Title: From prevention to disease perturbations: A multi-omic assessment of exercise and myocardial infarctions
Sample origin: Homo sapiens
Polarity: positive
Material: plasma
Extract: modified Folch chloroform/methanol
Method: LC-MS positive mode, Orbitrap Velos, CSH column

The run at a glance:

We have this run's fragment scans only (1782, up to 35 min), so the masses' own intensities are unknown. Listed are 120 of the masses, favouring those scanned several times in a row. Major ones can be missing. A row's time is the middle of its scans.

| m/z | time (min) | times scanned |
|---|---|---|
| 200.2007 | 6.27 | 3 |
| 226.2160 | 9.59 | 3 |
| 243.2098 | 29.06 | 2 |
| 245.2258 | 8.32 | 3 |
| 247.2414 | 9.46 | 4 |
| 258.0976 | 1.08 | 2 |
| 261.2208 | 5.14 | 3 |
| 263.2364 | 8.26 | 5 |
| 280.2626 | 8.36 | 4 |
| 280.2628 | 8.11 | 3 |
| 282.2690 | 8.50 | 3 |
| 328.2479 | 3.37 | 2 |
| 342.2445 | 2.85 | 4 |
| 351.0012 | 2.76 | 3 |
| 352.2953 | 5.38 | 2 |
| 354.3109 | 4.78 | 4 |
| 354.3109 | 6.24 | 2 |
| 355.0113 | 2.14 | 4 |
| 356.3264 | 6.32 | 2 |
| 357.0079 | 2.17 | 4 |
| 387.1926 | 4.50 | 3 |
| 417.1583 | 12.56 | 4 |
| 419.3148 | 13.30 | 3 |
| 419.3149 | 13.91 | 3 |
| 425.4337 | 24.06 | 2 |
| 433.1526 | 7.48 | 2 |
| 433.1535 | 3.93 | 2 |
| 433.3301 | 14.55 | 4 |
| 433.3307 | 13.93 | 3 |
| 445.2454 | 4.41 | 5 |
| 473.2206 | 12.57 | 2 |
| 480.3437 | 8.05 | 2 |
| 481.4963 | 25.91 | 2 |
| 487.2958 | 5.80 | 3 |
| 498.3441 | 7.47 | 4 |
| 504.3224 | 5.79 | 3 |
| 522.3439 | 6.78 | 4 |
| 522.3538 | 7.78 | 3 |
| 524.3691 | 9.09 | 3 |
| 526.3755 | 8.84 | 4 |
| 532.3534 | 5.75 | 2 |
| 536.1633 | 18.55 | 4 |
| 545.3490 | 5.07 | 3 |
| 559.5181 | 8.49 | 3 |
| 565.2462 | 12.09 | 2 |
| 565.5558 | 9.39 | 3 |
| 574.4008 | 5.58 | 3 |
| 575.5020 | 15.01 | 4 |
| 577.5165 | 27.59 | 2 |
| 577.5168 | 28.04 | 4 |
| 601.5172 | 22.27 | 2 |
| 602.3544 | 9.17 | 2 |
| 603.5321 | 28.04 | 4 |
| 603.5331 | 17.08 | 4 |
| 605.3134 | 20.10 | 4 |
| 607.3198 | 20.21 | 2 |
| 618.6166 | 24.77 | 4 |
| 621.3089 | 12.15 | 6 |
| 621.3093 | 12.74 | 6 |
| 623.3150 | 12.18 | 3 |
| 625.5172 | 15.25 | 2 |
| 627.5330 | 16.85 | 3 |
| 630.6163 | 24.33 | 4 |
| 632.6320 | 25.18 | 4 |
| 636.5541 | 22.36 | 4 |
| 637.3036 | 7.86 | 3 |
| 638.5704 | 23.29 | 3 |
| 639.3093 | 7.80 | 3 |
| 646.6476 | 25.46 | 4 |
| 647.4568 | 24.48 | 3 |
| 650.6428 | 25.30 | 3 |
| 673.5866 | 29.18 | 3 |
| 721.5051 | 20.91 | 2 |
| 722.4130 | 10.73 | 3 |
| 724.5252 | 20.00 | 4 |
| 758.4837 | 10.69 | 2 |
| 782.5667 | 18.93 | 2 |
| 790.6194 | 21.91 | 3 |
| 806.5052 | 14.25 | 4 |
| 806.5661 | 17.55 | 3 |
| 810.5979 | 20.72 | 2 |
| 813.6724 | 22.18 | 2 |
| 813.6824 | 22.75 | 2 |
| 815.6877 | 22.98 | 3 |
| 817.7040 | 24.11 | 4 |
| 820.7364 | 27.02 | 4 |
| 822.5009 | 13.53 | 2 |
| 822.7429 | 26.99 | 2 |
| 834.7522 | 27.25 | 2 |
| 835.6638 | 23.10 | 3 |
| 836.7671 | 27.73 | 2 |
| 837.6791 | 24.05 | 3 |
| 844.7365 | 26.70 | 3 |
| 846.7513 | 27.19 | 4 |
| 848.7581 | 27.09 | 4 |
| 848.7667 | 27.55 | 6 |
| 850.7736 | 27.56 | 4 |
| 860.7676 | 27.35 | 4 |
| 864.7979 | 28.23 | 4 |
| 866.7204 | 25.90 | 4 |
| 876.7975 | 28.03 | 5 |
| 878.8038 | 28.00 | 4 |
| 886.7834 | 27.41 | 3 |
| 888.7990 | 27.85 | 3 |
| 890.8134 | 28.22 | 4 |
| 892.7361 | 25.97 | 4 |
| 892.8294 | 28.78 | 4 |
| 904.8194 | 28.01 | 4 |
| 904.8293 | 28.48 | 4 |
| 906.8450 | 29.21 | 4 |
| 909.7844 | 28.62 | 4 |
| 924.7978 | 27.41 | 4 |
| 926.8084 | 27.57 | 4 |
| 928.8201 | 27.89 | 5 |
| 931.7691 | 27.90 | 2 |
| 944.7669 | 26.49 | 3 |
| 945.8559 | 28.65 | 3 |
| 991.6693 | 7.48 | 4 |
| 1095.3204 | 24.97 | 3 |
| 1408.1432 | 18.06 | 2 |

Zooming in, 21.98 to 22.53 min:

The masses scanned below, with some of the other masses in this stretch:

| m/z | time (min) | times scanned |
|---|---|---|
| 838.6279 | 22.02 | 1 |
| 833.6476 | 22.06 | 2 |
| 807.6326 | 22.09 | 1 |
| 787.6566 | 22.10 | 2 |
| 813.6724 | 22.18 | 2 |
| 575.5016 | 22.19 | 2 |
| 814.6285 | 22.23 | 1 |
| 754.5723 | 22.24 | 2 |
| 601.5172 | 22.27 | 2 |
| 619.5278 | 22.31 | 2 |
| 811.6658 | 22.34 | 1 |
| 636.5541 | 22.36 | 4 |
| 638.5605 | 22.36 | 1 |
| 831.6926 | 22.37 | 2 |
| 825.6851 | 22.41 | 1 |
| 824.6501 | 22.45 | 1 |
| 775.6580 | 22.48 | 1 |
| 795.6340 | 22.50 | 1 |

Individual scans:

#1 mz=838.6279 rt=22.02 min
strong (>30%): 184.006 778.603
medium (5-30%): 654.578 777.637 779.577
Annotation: Best ion formula, uncertain: C48H89NO8P+. This scan alone may not settle the call.

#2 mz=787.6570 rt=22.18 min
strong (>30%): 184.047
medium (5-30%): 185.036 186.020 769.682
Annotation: Best ion formula, uncertain: C45H90N2O6P+. What was isolated is the M+2 isotope of that ion.

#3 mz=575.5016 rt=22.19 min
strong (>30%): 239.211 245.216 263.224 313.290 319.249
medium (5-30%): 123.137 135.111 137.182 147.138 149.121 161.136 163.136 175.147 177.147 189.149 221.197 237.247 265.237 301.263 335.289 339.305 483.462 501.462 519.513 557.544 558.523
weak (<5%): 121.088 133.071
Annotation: Best ion formula, uncertain: C37H67O4+. This scan alone may not settle the call. Some main peaks are unassigned, so the spectrum may be mixed.

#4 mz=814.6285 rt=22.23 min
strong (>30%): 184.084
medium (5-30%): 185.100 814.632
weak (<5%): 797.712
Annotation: The ion is C46H89NO8P+. This scan alone may not settle the call.

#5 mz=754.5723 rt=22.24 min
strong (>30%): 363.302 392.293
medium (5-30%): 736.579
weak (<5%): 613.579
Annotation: Best ion formula, uncertain: C43H81NO7P+.
Fragment ions: 363.302: C20H44O3P+

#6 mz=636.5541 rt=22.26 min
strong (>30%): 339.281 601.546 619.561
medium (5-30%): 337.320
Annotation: Best ion formula, uncertain: C39H74NO5+. This scan alone may not settle the call. Some main peaks are unassigned, so the spectrum may be mixed.

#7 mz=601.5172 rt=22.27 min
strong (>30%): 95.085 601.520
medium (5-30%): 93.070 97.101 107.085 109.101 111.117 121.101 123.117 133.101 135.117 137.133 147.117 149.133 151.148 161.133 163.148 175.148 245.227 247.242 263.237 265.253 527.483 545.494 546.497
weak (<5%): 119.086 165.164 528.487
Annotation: Best ion formula, uncertain: C39H69O4+.
Fragment ions: 601.520: C39H69O4+ precursor; 545.494: C36H65O3+ loss of C3H4O; 527.483: C36H63O2+ loss of C3H6O2; 265.253: C18H33O+; 263.237: C18H31O+; 247.242: C18H31+; 245.227: C18H29+; 175.148: C13H19+; 165.164: C12H21+; 163.148: C12H19+; 161.133: C12H17+; 151.148: C11H19+; 149.133: C11H17+; 147.117: C11H15+; 137.133: C10H17+; 135.117: C10H15+; 133.101: C10H13+; 123.117: C9H15+; 121.101: C9H13+; 119.086: C9H11+; 111.117: C8H15+; 109.101: C8H13+; 107.085: C8H11+; 97.101: C7H13+; 95.085: C7H11+; 93.070: C7H9+

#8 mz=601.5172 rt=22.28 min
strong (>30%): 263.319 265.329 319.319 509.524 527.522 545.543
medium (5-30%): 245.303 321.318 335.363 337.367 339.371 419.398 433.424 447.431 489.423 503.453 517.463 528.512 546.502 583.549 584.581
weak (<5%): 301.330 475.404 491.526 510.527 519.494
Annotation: Best ion formula, uncertain: C39H69O4+. This scan alone may not settle the call. Some main peaks are unassigned, so the spectrum may be mixed.

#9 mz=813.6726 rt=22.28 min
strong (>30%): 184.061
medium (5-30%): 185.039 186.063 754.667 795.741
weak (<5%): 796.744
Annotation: Best ion formula, uncertain: C47H92N2O6P+. What was isolated is the M+2 isotope of that ion.

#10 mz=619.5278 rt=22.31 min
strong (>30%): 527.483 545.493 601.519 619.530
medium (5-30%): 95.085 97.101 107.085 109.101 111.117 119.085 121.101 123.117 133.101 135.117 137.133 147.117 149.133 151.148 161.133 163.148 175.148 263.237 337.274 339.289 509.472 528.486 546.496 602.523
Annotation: Likely formula C39H70O5 ([M+H]+, ion C39H71O5+).
Fragment ions: 619.530: C39H71O5+ precursor; 601.519: C39H69O4+ loss of H2O; 545.493: C36H65O3+ loss of C3H6O2; 527.483: C36H63O2+ loss of C3H8O3; 509.472: C36H61O+; 339.289: C21H39O3+; 337.274: C21H37O3+; 263.237: C18H31O+; 175.148: C13H19+; 163.148: C12H19+; 161.133: C12H17+; 151.148: C11H19+; 149.133: C11H17+; 147.117: C11H15+; 137.133: C10H17+; 135.117: C10H15+; 133.101: C10H13+; 123.117: C9H15+; 121.101: C9H13+; 119.085: C9H11+; 111.117: C8H15+; 109.101: C8H13+; 107.085: C8H11+; 97.101: C7H13+; 95.085: C7H11+

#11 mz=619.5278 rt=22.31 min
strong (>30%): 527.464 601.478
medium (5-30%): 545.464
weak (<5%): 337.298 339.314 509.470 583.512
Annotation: The ion is C39H71O5+. This scan alone may not settle the call. Some main peaks are unassigned, so the spectrum may be mixed.

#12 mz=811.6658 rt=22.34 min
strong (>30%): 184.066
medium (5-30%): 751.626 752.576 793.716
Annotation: Best ion formula, uncertain: C47H92N2O6P+. This scan alone may not settle the call.

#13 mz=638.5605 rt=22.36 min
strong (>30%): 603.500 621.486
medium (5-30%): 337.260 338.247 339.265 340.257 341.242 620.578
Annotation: Best ion formula, uncertain: C39H74NO5+. What was isolated is the M+2 isotope of that ion.

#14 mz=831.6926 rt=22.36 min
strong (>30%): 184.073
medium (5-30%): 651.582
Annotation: Likely formula C47H95N2O7P ([M+H]+, ion C47H96N2O7P+). This scan alone may not settle the call.
Fragment ions: 184.073: C5H15NO4P+

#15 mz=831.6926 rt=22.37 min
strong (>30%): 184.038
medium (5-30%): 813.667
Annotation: Likely formula C47H95N2O7P ([M+H]+, ion C47H96N2O7P+). This scan alone may not settle the call.
Fragment ions: 184.038: C11H6NO2+

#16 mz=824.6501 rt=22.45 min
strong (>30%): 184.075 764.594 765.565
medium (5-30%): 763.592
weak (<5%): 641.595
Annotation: Likely formula C48H90NO7P ([M+H]+, ion C48H91NO7P+).
Fragment ions: 764.594: C45H83NO6P+ loss of C3H8O; 184.075: C12H10NO+

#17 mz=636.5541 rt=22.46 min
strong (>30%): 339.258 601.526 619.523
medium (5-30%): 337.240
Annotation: Best ion formula, uncertain: C39H74NO5+. This scan alone may not settle the call.

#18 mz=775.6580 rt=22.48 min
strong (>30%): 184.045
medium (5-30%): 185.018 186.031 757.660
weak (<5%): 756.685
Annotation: Best ion formula, uncertain: C44H90N2O6P+. What was isolated is the M+2 isotope of that ion.

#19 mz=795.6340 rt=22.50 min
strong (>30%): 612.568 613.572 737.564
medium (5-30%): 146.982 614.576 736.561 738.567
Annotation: Likely formula C44H89N2O6P ([M+Na]+, ion C44H89N2NaO6P+).
Fragment ions: 736.561: C41H80NNaO6P+ loss of C3H9N; 146.982: C2H5NaO4P+

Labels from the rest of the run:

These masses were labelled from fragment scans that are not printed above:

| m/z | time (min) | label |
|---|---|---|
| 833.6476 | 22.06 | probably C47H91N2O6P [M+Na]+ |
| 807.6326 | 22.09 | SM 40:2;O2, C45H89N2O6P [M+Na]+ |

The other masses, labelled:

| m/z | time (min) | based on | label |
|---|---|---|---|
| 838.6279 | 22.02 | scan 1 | tentatively C48H89NO8P+ |
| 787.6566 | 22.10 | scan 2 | perhaps an isotope peak of C45H90N2O6P+ |
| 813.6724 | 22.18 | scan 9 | perhaps an isotope peak of C47H92N2O6P+ |
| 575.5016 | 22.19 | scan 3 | tentatively C37H67O4+ (the spectrum may be mixed) |
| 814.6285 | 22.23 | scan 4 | probably C46H89NO8P+ |
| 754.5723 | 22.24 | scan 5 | tentatively C43H81NO7P+ |
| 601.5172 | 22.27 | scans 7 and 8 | tentatively C39H69O4+ |
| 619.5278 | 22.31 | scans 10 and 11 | probably C39H70O5 [M+H]+ |
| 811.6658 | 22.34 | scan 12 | tentatively C47H92N2O6P+ |
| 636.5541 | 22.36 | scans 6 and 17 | tentatively C39H74NO5+ (the spectrum may be mixed) |
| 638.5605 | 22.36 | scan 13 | perhaps an isotope peak of C39H74NO5+ |
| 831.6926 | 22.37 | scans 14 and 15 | probably C47H95N2O7P [M+H]+ |
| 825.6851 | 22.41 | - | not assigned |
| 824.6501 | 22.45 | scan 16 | probably C48H90NO7P [M+H]+ |
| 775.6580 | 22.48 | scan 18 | perhaps an isotope peak of C44H90N2O6P+ |
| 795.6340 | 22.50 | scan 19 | probably C44H89N2O6P [M+Na]+ |